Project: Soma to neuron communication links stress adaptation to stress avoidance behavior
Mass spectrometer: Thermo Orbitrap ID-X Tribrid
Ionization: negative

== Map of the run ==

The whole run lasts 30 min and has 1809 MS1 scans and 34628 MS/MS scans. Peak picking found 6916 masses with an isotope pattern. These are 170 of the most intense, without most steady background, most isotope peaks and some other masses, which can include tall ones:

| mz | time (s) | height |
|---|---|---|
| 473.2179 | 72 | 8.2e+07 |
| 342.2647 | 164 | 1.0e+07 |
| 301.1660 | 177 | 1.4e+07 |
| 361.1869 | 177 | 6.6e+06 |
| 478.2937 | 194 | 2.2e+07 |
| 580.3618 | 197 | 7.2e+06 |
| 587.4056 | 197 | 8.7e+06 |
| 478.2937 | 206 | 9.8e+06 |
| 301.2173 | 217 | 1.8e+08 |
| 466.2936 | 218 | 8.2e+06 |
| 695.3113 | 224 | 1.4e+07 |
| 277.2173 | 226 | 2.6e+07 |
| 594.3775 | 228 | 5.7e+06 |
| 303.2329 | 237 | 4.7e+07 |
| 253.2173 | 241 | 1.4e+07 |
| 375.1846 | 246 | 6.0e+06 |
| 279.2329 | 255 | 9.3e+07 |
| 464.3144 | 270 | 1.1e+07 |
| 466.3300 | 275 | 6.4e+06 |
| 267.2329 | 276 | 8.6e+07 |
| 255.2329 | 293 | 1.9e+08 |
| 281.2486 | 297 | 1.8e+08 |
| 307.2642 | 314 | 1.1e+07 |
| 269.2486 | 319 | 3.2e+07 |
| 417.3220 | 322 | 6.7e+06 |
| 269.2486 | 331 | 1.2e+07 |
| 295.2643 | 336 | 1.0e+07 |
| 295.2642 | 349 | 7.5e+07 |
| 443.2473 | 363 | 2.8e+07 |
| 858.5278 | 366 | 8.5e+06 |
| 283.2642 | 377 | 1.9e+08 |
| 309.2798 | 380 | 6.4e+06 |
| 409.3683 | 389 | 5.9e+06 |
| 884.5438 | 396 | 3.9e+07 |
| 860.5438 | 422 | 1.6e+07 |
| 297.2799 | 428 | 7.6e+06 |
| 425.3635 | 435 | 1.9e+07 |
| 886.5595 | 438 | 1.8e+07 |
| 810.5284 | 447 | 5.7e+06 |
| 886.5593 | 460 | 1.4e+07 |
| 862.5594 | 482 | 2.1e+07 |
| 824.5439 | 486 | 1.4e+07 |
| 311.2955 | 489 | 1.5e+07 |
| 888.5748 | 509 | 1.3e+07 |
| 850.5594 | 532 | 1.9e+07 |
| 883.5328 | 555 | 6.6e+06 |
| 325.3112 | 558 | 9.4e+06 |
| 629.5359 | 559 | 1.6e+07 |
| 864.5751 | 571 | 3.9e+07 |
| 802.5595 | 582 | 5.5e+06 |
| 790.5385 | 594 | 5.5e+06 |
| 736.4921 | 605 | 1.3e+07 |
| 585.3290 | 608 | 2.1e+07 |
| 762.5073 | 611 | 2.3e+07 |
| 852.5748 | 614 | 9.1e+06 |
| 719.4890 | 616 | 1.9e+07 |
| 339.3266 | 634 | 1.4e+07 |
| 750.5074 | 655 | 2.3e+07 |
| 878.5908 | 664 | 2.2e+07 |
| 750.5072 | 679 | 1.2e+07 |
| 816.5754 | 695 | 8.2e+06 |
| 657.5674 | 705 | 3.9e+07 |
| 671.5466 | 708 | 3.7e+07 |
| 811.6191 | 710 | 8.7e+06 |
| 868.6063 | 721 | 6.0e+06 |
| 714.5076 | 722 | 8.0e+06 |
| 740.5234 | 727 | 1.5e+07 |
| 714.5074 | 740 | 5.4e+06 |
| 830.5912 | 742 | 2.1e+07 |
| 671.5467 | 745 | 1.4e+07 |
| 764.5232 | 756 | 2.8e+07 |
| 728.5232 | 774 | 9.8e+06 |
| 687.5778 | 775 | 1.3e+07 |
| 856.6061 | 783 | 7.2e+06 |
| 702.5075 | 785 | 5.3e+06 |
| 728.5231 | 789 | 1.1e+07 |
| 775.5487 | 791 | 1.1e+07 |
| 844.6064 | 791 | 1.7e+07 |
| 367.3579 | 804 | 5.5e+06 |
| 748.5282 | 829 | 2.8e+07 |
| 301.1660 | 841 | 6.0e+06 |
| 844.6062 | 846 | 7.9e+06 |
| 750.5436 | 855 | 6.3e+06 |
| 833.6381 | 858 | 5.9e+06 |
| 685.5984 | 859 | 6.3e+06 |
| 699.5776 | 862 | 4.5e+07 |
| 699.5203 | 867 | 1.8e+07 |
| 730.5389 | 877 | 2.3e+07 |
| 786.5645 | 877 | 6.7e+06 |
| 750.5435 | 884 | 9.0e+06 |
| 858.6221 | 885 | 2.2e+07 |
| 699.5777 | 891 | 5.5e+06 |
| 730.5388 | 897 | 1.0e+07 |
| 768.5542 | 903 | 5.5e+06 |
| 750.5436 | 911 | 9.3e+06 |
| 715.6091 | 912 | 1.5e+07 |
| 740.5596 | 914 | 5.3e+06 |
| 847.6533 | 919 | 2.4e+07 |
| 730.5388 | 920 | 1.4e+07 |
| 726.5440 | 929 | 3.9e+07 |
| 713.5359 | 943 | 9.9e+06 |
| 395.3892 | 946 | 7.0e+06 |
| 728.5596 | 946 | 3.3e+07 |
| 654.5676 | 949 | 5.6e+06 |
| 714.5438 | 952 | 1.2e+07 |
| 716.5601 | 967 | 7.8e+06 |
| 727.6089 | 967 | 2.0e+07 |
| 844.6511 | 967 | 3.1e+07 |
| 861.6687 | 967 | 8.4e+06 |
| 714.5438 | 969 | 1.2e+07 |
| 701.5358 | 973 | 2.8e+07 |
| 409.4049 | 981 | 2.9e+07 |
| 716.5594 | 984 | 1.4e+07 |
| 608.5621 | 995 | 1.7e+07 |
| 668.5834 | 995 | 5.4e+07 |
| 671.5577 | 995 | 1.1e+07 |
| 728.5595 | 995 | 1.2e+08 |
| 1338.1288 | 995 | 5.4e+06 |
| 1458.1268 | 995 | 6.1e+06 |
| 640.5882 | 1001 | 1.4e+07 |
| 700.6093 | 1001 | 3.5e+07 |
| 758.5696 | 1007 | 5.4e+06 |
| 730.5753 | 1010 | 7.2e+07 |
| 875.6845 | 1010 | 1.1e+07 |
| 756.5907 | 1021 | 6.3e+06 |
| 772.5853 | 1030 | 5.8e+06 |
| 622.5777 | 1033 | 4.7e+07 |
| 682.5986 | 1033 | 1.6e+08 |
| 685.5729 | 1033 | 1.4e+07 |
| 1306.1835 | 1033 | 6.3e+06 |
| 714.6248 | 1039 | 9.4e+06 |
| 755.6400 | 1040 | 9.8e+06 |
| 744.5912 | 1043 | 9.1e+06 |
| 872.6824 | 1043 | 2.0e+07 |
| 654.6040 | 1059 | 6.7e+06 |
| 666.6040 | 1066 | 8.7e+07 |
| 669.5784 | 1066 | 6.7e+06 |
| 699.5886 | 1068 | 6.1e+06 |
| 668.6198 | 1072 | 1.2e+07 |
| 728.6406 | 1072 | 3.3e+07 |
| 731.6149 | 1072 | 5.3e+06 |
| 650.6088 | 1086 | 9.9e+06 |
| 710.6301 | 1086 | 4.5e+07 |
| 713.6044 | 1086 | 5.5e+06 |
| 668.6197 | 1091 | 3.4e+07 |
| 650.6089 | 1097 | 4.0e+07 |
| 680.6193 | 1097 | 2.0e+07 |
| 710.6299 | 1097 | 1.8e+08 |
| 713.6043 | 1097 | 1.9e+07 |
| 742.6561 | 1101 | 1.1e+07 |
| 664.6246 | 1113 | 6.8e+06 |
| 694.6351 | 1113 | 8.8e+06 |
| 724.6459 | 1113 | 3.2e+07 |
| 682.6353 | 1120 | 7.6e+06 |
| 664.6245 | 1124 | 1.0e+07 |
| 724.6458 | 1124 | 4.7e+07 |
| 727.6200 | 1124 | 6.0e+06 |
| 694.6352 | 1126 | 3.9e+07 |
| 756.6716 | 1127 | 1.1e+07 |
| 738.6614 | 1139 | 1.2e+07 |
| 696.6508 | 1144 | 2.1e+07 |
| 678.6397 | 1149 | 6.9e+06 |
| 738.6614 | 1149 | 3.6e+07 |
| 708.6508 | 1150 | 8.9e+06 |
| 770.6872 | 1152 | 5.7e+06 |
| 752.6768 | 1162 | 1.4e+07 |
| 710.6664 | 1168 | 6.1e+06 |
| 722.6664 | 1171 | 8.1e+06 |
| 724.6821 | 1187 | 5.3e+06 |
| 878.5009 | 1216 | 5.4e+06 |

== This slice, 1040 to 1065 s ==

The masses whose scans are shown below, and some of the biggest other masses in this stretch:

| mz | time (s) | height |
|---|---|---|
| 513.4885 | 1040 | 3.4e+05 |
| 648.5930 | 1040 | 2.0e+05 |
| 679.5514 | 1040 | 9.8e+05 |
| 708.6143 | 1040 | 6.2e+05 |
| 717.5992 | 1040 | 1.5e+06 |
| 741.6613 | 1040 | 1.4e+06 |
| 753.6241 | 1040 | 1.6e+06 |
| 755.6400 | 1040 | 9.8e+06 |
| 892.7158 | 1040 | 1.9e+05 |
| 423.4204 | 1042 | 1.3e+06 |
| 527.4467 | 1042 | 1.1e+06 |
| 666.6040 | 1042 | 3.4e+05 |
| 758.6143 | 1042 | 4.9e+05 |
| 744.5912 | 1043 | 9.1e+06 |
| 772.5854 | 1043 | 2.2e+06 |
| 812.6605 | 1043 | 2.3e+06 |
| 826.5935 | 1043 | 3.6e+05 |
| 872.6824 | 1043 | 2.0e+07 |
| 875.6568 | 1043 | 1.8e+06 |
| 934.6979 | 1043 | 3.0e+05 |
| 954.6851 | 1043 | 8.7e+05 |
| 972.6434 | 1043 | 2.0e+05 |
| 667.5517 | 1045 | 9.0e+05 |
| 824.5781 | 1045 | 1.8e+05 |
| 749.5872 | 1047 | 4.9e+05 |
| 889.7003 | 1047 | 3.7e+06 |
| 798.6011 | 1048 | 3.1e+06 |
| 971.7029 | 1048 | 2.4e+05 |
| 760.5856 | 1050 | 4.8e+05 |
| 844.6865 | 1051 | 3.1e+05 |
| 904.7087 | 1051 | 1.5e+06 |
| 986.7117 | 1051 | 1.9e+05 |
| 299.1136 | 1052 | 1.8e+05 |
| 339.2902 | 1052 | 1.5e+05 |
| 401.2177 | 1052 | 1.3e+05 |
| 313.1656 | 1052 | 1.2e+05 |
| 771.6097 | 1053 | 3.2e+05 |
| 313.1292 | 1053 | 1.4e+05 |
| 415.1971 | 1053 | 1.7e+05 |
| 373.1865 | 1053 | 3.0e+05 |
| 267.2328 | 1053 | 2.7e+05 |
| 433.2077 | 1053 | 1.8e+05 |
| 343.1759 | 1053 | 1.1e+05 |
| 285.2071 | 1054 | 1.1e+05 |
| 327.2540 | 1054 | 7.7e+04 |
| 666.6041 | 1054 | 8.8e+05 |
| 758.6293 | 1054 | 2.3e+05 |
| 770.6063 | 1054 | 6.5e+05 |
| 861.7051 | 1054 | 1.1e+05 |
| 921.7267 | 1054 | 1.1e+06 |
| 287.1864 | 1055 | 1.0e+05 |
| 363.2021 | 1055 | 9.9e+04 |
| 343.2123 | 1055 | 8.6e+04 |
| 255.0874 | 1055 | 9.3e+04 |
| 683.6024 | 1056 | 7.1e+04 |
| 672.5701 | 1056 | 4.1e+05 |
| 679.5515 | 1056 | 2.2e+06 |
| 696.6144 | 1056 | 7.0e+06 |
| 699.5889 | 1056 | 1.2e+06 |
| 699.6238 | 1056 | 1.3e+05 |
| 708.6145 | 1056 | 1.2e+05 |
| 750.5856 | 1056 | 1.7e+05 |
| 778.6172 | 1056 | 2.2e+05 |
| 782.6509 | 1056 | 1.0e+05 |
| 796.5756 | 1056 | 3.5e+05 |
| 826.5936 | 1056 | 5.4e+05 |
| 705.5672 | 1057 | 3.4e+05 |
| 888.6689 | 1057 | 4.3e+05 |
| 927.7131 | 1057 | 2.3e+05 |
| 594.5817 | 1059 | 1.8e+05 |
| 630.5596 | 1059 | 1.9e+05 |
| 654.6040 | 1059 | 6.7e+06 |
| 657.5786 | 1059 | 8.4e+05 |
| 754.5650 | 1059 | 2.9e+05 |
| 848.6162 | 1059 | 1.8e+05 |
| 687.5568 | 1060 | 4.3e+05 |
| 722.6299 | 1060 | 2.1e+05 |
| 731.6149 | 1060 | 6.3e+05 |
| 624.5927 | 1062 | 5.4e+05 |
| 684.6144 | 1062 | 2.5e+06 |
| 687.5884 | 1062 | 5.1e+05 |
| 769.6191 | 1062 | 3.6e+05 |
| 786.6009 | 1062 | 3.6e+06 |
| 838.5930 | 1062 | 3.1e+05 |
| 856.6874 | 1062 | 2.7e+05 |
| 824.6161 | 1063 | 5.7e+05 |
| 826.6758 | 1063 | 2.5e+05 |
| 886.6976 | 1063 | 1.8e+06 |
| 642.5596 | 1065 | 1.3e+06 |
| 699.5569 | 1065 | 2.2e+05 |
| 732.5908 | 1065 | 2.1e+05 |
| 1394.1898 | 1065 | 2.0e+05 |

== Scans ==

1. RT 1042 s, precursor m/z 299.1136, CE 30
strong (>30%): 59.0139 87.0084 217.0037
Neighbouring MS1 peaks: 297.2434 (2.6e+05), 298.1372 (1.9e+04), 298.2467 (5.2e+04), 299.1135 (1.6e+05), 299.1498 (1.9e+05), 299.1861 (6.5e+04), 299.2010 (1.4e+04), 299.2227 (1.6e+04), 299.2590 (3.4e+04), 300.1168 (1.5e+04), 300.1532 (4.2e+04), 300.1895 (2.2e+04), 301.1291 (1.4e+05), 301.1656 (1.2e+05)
Ion formula probably C14H19O7-. (p = 0.62) The spectrum may be mixed.
Peaks:
87.0084 = C3H3O3-
59.0139 = C2H3O2-

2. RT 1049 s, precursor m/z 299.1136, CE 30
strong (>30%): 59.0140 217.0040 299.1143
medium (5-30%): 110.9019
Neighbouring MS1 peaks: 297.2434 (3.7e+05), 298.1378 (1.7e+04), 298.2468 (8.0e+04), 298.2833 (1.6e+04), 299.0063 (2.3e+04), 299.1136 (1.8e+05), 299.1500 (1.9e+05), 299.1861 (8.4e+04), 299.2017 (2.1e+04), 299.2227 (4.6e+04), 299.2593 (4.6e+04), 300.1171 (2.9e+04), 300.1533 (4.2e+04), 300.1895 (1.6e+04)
Ion formula probably C14H19O7-. This scan alone may not settle the call. (p = 0.88) The spectrum may be mixed.
Peaks:
299.1143 = C14H19O7- (precursor)
59.0140 = C2H3O2-

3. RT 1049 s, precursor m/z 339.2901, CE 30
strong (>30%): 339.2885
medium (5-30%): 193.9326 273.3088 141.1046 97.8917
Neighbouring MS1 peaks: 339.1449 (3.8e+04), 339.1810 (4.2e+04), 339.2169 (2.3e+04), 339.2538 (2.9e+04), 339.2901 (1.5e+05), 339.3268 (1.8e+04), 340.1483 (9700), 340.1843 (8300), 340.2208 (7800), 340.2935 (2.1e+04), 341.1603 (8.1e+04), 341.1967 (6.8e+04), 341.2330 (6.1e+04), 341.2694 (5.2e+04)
Ion formula probably C21H39O3-. This scan alone may not settle the call.

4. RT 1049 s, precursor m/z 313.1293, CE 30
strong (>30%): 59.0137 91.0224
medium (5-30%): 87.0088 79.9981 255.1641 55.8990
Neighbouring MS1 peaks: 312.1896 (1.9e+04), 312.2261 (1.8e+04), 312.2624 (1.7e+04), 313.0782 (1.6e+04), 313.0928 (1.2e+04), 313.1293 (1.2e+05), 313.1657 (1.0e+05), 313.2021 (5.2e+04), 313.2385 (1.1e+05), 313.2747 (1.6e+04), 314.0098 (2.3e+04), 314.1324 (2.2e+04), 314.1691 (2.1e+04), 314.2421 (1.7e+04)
The ion is C15H21O7-. Another ion of the same compound would help confirm this. (p = 0.95).
Peaks:
87.0088 = C3H3O3-
59.0137 = C2H3O2-

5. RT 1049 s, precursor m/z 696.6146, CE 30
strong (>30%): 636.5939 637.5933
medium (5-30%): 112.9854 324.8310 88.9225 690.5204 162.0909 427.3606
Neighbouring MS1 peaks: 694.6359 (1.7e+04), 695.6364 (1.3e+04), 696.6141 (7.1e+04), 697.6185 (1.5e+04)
Ion formula probably C42H82NO6-. (p = 0.75).
Peaks:
636.5939 = C40H78NO4- (C2H4O2 lost)

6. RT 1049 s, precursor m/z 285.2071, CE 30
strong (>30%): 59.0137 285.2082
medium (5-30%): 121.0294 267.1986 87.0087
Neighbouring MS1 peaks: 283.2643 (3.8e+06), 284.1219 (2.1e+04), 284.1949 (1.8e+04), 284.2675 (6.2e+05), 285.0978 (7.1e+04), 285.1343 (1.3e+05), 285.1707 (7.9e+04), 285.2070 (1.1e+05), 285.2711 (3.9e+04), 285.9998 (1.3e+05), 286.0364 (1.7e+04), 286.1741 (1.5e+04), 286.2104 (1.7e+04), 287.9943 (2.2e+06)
The ion is C16H29O4-. (p = 1.00).
Peaks:
285.2082 = C16H29O4- (precursor)
121.0294 = C7H5O2-
87.0087 = C3H3O3-
59.0137 = C2H3O2-

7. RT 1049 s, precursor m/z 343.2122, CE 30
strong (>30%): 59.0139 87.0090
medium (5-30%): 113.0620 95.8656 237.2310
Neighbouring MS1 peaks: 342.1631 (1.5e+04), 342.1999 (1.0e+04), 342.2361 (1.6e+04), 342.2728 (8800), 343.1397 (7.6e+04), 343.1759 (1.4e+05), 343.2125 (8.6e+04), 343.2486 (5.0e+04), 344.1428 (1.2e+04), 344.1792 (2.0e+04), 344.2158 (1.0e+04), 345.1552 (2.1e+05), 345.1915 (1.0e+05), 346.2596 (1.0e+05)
The ion is C18H31O6-. (p = 0.96).
Peaks:
87.0090 = C3H3O3-
59.0139 = C2H3O2-

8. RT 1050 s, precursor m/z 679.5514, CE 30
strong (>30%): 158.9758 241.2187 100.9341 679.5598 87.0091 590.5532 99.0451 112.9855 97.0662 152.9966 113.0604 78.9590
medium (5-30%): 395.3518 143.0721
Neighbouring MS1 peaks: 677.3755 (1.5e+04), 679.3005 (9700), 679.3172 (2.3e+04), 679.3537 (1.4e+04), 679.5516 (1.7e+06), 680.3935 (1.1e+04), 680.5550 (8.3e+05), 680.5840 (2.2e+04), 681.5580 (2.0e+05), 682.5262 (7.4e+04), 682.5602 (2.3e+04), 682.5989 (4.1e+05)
Unassigned.

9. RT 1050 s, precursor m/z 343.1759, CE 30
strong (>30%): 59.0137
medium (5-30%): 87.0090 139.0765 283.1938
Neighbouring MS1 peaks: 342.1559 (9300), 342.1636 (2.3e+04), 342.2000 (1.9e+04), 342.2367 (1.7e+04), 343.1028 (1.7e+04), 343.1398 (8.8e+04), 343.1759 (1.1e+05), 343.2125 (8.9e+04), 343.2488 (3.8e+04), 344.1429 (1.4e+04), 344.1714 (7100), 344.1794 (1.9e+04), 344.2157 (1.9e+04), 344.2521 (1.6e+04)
The ion is C17H27O7-. (p = 0.99).
Peaks:
139.0765 = C8H11O2-
87.0090 = C3H3O3-
59.0137 = C2H3O2-

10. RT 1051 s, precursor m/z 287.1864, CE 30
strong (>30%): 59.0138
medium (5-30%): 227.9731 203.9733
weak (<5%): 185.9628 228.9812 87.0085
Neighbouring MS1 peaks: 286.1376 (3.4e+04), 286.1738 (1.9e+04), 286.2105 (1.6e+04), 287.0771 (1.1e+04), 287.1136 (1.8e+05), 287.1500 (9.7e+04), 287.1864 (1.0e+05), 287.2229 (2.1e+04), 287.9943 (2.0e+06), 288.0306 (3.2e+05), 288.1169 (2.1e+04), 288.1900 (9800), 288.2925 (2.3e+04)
Ion formula probably C15H27O5-. Another ion of the same compound would help confirm this. (p = 0.83) The spectrum may be mixed.
Peaks:
59.0138 = C2H3O2-

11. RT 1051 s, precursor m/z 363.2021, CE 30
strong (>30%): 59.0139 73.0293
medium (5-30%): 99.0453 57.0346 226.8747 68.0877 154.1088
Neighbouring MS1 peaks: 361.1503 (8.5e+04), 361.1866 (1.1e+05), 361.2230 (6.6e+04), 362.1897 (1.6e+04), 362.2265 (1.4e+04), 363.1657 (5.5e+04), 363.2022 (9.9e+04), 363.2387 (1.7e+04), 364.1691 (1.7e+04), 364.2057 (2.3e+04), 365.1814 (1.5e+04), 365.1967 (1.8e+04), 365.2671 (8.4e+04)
The ion is C17H31O8-. (p = 0.98).
Peaks:
99.0453 = C5H7O2-
73.0293 = C3H5O2-
59.0139 = C2H3O2-
57.0346 = C3H5O-

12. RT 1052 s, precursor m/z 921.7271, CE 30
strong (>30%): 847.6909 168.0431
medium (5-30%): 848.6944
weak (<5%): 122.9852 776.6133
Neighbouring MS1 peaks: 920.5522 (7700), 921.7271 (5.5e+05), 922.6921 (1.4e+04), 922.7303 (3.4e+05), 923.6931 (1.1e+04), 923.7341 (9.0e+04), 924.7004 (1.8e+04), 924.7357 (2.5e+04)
Tentatively the lipid SM 43:0;O4 (C48H99N2O8P, [M+CH3COO]-). (p = 0.65).
Peaks:
847.6909 = C47H96N2O8P- (C3H6O2 lost)
168.0431 = C4H11NO4P-

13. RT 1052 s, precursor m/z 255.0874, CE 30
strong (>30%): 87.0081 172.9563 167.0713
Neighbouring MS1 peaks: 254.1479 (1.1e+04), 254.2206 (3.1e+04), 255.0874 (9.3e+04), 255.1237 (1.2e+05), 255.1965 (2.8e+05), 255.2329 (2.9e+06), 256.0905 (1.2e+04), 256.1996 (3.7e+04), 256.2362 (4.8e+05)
The ion is C12H15O6-. (p = 0.96).
Peaks:
167.0713 = C9H11O3- (C3H4O3 lost)
87.0081 = C3H3O3-

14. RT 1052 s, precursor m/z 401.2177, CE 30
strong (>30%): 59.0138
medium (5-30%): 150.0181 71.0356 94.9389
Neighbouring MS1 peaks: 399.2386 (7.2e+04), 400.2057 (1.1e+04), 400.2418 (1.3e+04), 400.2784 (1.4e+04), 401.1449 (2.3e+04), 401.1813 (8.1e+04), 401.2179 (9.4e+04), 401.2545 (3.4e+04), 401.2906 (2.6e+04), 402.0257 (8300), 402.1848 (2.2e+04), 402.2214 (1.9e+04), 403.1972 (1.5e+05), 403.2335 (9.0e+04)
The ion is C20H33O8-. (p = 0.95).
Peaks:
59.0138 = C2H3O2-

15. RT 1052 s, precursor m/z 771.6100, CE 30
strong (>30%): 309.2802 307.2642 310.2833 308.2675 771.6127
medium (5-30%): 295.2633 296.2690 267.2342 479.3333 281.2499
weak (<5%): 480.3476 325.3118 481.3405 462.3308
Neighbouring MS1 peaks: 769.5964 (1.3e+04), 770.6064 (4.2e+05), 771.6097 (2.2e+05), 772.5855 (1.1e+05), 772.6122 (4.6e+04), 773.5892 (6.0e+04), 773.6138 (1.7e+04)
Tentatively the lipid PC O-36:2 (C44H86NO7P, [M-H]-). What was isolated is the M+1 isotope of that ion. (p = 0.67)

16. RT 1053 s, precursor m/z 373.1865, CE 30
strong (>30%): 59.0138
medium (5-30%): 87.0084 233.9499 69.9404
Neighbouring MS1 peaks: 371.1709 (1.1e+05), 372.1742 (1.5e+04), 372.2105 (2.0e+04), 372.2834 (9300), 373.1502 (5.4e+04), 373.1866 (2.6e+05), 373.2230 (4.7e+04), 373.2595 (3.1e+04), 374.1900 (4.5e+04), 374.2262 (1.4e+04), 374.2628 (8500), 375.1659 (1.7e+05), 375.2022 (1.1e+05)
The ion is C18H29O8-. (p = 0.98).
Peaks:
87.0084 = C3H3O3-
59.0138 = C2H3O2-

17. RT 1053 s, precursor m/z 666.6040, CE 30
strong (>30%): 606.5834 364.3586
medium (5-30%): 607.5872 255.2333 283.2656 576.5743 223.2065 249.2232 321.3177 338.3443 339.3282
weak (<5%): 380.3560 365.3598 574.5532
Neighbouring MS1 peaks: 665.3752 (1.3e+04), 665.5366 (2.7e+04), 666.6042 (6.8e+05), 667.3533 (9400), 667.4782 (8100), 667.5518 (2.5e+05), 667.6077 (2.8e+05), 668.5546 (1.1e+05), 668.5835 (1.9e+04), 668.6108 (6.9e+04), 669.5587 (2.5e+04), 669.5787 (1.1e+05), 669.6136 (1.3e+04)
The ion is C41H80NO5-. (p = 0.99).
Peaks:
606.5834 = C39H76NO3- (C2H4O2 lost)
576.5743 = C38H74NO2- (C3H6O3 lost)
364.3586 = C24H46NO-
255.2333 = C16H31O2-
249.2232 = C17H29O-
223.2065 = C15H27O-

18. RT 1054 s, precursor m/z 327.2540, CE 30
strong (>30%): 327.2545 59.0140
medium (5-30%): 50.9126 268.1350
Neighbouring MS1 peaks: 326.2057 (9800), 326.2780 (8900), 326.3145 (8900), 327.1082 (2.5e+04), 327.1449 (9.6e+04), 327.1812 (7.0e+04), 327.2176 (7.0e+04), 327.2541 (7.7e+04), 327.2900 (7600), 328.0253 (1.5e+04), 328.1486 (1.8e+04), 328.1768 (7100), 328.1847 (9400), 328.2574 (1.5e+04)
The ion is C19H35O4-. (p = 0.93).
Peaks:
327.2545 = C19H35O4- (precursor)
59.0140 = C2H3O2-

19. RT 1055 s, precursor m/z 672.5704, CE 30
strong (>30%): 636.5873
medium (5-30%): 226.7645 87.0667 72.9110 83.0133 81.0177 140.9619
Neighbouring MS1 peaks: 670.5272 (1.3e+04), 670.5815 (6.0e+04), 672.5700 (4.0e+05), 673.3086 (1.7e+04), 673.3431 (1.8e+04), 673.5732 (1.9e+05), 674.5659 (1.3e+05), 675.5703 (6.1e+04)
Comes out with scan 5, and the two masses fit one molecule, C40H79NO4, as [M+CH3COO]- there and [M+Cl]- here. Going by this scan only: Likely inorganic or metal-containing ion. (p = 0.65)

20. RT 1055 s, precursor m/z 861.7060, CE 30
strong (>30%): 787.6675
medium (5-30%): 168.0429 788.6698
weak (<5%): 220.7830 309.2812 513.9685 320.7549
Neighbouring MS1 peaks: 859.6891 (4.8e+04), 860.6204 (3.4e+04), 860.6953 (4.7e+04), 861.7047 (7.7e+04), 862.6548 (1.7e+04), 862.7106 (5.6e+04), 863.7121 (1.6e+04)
Comes out with scan 12, and together they fit one molecule, C48H99N2O8P, as [M+CH3COO]- there and [M-H]- here. That would make the ion C48H98N2O8P-.

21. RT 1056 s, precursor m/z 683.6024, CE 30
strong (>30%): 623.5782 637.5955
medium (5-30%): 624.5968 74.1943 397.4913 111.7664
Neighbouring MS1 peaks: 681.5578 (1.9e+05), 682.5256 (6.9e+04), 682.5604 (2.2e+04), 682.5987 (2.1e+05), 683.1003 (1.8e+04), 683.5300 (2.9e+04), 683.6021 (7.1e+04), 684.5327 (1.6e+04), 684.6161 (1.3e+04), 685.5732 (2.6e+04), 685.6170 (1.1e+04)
The ion is C41H80NO6-. What was isolated is the M+1 isotope of that ion.

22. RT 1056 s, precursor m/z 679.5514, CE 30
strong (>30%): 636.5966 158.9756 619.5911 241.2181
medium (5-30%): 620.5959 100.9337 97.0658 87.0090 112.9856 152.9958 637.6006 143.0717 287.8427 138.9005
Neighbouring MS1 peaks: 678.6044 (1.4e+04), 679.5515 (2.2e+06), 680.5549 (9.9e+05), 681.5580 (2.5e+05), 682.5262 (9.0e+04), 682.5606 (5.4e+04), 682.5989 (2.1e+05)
Unassigned.

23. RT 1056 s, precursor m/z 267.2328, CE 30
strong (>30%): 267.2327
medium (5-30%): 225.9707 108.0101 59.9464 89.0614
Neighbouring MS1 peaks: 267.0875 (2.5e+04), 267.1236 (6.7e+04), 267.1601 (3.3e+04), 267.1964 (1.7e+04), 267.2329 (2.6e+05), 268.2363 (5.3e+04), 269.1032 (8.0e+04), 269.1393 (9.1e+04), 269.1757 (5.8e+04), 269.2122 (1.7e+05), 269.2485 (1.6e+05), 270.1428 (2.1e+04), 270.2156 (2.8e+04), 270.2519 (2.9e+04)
Ion formula probably C17H31O2-. This scan alone may not settle the call.

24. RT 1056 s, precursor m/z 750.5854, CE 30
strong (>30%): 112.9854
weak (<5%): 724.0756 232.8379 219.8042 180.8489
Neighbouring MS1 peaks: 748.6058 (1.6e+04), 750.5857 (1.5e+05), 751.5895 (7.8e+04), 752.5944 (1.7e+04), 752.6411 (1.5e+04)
Appears at about the same time as scan 5, and together they fit one molecule, C40H79NO4, as [M+CH3COO]- there and [M+CF3COO]- here. Without that clue: Ion formula probably C42H81NNaO8-. Another ion of the same compound would help confirm this. (p = 0.67).
Peaks:
112.9854 = C2H2NaO4-

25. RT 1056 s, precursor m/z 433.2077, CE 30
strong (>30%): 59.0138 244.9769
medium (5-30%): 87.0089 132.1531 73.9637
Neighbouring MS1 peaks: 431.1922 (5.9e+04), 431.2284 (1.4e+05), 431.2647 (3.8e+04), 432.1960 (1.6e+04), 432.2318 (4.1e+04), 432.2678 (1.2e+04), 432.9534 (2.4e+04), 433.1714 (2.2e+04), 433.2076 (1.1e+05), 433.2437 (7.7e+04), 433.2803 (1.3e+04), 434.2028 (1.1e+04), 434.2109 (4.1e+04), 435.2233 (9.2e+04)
Ion formula probably C20H33O10-. (p = 0.85) The spectrum may be mixed.
Peaks:
87.0089 = C3H3O3-
59.0138 = C2H3O2-

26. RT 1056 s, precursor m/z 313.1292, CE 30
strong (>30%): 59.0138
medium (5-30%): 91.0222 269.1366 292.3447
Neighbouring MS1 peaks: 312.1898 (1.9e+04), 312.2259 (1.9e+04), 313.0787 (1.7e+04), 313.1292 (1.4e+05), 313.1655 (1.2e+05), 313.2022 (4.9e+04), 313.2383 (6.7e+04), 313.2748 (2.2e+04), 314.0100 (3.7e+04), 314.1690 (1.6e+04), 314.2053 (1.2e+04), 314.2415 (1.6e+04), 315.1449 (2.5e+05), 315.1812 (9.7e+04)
Ion formula probably C15H21O7-. (p = 0.54) The spectrum may be mixed.
Peaks:
59.0138 = C2H3O2-

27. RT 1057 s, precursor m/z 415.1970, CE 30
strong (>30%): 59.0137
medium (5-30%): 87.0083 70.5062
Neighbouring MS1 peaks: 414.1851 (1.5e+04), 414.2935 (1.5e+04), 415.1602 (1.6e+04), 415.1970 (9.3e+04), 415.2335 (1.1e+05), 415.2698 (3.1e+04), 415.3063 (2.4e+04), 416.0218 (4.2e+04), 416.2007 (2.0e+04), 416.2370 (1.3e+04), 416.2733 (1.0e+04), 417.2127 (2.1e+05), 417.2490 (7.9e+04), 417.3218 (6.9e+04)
The ion is C20H31O9-. (p = 0.96) The spectrum may be mixed.
Peaks:
87.0083 = C3H3O3-
59.0137 = C2H3O2-

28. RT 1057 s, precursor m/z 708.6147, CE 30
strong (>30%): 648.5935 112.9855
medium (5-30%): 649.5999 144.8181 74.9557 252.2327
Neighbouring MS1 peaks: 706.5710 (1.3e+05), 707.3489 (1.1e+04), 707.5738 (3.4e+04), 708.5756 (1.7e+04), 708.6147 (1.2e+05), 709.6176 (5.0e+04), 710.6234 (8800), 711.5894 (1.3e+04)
Tentatively the lipid Cer 41:2;O3 (C41H79NO4, [M+CH3COO]-). This scan alone may not settle the call. (p = 0.66).
Peaks:
648.5935 = C41H78NO4- (C2H4O2 lost)
252.2327 = C16H30NO-

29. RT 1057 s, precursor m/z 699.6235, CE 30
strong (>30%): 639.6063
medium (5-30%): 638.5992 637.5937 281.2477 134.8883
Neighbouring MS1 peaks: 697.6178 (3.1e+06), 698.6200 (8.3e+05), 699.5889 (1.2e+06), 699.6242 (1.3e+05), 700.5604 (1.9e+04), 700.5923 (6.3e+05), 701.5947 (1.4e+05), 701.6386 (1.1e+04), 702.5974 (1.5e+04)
Likely inorganic or metal-containing ion. (p = 0.65) The spectrum may be mixed.

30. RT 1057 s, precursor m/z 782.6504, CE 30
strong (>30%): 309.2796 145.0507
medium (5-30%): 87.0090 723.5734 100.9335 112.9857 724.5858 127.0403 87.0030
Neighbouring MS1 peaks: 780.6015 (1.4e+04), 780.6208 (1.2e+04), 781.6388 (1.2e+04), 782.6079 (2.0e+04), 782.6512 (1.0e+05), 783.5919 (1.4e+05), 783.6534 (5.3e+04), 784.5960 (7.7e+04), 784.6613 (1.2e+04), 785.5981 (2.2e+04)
Not annotated.

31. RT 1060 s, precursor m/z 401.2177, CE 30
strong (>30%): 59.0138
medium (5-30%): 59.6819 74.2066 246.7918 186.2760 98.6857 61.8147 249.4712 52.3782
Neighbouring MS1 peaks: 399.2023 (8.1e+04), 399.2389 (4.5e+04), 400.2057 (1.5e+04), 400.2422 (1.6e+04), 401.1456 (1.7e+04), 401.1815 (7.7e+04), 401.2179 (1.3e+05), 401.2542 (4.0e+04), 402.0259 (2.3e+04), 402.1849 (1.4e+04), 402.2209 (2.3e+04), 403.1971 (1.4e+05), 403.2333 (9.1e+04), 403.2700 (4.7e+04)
The ion is C20H33O8-. This scan alone may not settle the call. Much of the strong signal is not assigned to this ion. The spectrum may be mixed.

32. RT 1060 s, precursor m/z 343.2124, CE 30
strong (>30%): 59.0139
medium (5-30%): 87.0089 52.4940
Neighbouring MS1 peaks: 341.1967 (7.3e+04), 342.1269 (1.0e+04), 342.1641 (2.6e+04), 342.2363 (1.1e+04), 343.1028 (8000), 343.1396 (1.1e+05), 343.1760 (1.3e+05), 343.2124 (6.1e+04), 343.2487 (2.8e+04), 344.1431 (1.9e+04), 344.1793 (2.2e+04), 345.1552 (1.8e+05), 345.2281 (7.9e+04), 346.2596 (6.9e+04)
The ion is C18H31O6-. (p = 0.98) The spectrum may be mixed.
Peaks:
87.0089 = C3H3O3-
59.0139 = C2H3O2-

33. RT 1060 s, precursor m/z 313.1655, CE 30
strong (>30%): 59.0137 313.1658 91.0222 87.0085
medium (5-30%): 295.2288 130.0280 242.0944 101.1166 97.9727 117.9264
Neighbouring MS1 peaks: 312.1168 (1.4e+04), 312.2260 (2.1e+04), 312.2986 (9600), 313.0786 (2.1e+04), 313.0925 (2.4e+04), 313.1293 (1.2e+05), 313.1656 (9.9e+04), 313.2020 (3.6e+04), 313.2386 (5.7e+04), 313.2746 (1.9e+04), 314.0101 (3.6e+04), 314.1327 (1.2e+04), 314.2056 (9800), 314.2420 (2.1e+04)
Ion formula probably C16H25O6-. This scan alone may not settle the call. (p = 0.71) The spectrum may be mixed.
Peaks:
313.1658 = C16H25O6- (precursor)
87.0085 = C3H3O3-
59.0137 = C2H3O2-

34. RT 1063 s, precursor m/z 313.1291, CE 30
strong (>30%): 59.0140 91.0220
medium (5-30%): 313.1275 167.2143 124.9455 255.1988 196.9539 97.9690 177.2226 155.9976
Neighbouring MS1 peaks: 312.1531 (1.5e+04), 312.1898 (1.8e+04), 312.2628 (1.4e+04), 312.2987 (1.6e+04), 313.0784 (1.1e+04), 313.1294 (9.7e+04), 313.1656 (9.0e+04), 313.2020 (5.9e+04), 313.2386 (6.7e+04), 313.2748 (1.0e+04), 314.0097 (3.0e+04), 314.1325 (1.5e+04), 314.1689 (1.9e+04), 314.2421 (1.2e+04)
The ion is C15H21O7-. Another ion of the same compound would help confirm this. The spectrum may be mixed.

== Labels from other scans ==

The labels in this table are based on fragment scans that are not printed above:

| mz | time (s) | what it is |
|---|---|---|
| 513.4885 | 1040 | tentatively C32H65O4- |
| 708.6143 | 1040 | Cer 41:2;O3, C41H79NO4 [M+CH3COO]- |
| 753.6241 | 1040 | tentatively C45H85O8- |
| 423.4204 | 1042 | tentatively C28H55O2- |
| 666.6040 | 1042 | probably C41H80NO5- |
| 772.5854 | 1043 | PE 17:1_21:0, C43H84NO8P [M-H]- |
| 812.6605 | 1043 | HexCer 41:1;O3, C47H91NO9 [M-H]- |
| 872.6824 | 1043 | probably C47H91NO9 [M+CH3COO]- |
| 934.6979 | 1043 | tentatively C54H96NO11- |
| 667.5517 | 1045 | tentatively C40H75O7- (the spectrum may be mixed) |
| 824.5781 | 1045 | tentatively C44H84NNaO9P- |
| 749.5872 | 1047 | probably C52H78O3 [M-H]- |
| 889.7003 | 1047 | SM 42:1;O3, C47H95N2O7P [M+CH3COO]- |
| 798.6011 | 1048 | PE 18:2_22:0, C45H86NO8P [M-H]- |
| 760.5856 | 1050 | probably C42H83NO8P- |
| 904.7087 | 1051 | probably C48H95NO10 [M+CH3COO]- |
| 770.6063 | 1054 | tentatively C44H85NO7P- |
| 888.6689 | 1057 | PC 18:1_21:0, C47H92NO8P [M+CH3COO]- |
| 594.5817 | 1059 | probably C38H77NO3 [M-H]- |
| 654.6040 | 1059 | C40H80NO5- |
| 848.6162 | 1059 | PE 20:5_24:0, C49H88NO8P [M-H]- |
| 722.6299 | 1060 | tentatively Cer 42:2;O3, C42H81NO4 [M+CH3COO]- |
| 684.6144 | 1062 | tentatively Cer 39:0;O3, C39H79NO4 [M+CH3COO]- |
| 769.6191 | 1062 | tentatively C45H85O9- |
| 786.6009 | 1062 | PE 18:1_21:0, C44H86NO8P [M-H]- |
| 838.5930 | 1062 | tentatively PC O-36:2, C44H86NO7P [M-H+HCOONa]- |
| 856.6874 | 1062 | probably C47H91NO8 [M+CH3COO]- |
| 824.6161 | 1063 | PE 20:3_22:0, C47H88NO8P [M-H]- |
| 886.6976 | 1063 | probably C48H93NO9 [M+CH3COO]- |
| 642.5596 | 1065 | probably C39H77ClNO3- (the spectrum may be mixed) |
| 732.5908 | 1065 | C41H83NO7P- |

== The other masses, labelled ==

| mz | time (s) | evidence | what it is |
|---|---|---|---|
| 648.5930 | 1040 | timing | probably [M-H]- of the molecule that gives 708.6143 (Cer 41:2;O3) |
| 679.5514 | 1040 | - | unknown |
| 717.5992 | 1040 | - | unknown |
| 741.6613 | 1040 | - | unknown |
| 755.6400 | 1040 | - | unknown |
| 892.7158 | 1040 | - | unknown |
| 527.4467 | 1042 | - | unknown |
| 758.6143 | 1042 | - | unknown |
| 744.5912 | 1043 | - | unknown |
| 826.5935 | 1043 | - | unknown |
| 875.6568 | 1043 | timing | probably [M+NO3]- of the molecule that gives 812.6605 (HexCer 41:1;O3) |
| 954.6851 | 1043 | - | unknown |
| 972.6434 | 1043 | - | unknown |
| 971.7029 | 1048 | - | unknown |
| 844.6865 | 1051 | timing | probably [M-H]- of the molecule that gives 904.7087 (C48H95NO10) |
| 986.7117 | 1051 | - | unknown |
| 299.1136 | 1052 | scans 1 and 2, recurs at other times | tentatively C14H19O7- (the spectrum may be mixed) (perhaps background, or a peak's tail) |
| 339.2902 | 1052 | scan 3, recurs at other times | tentatively C21H39O3- (perhaps background, or a peak's tail) |
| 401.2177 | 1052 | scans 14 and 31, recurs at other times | C20H33O8- (perhaps background, or a peak's tail) |
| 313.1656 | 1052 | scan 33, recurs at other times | tentatively C16H25O6- (the spectrum may be mixed) (perhaps background, or a peak's tail) |
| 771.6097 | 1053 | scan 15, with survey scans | probably an isotope peak of 770.6063 |
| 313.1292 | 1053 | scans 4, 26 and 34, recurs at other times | probably C15H21O7- (perhaps background, or a peak's tail) |
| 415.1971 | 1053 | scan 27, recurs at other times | C20H31O9- (the spectrum may be mixed) (perhaps background, or a peak's tail) |
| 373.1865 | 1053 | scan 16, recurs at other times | C18H29O8- (perhaps background, or a peak's tail) |
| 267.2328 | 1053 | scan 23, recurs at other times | tentatively C17H31O2- (perhaps background, or a peak's tail) |
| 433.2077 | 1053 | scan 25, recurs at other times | tentatively C20H33O10- (the spectrum may be mixed) (perhaps background, or a peak's tail) |
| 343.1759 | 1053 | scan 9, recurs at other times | C17H27O7- (perhaps background, or a peak's tail) |
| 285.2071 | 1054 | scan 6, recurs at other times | C16H29O4- (perhaps background, or a peak's tail) |
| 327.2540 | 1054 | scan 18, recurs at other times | C19H35O4- (perhaps background, or a peak's tail) |
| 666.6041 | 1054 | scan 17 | C41H80NO5- |
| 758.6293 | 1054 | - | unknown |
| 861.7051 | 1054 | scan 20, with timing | probably [M-H]- of the molecule that gives 921.7267 (tentatively SM 43:0;O4) |
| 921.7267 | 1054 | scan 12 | tentatively SM 43:0;O4, C48H99N2O8P [M+CH3COO]- |
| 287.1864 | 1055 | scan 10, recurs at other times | tentatively C15H27O5- (the spectrum may be mixed) (perhaps background, or a peak's tail) |
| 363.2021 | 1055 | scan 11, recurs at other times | C17H31O8- (perhaps background, or a peak's tail) |
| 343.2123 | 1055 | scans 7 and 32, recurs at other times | C18H31O6- (perhaps background, or a peak's tail) |
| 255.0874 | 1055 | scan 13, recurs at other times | C12H15O6- (perhaps background, or a peak's tail) |
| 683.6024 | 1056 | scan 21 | perhaps an isotope peak of C41H80NO6- |
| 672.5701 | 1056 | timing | probably [M+Cl]- of the molecule that gives 696.6144 (tentatively C40H79NO4) |
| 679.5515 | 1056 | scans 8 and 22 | unknown |
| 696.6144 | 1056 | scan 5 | tentatively C42H82NO6-, which with 672.5701 and 699.5889 fits [M+CH3COO]- of C40H79NO4 |
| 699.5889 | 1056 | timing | probably [M+NO3]- of the molecule that gives 696.6144 (tentatively C40H79NO4) |
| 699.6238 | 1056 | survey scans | probably an isotope peak of 696.6144 |
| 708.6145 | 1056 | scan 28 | tentatively Cer 41:2;O3, C41H79NO4 [M+CH3COO]- |
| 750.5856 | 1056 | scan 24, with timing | tentatively C42H81NNaO8-, though it may just be [M+CF3COO]- of the molecule that gives 696.6144 (tentatively C40H79NO4) |
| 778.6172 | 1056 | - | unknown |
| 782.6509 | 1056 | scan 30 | unknown |
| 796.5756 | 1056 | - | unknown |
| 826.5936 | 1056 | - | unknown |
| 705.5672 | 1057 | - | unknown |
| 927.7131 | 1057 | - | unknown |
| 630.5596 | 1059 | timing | probably [M+Cl]- of the molecule that gives 594.5817 (C38H77NO3) |
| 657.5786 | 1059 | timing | probably [M+NO3]- of the molecule that gives 594.5817 (C38H77NO3) |
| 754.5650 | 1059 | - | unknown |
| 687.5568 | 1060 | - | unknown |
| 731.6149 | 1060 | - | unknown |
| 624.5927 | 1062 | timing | probably [M-H]- of the molecule that gives 684.6144 (tentatively Cer 39:0;O3) |
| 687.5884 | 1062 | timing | probably [M+NO3]- of the molecule that gives 684.6144 (tentatively Cer 39:0;O3) |
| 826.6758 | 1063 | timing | probably [M-H]- of the molecule that gives 886.6976 (C48H93NO9) |
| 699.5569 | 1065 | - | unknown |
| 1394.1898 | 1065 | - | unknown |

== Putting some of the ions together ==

- At 1040 s, 2 masses probably come from one molecule, Cer 41:2;O3 (C41H79NO4): 708.6143 [M+CH3COO]- and 648.5930 [M-H]-.
- At 1043 s, 2 masses probably come from one molecule, HexCer 41:1;O3 (C47H91NO9): 812.6605 [M-H]- and 875.6568 [M+NO3]-.
- At 1051 s, 2 masses probably come from one molecule, C48H95NO10: 904.7087 [M+CH3COO]- and 844.6865 [M-H]-.
- At 1054 s, 2 masses probably come from one molecule, tentatively SM 43:0;O4 (C48H99N2O8P): 921.7267 [M+CH3COO]- and 861.7051 [M-H]-.
- At 1056 s, 3 masses probably come from one molecule, C40H79NO4: 696.6144 [M+CH3COO]-, 672.5701 [M+Cl]- and 699.5889 [M+NO3]-.
- At 1059 s, 3 masses probably come from one molecule, C38H77NO3: 594.5817 [M-H]-, 630.5596 [M+Cl]- and 657.5786 [M+NO3]-.
- At 1062 s, 3 masses probably come from one molecule, tentatively Cer 39:0;O3 (C39H79NO4): 684.6144 [M+CH3COO]-, 624.5927 [M-H]- and 687.5884 [M+NO3]-.
- At 1063 s, 2 masses probably come from one molecule, C48H93NO9: 886.6976 [M+CH3COO]- and 826.6758 [M-H]-.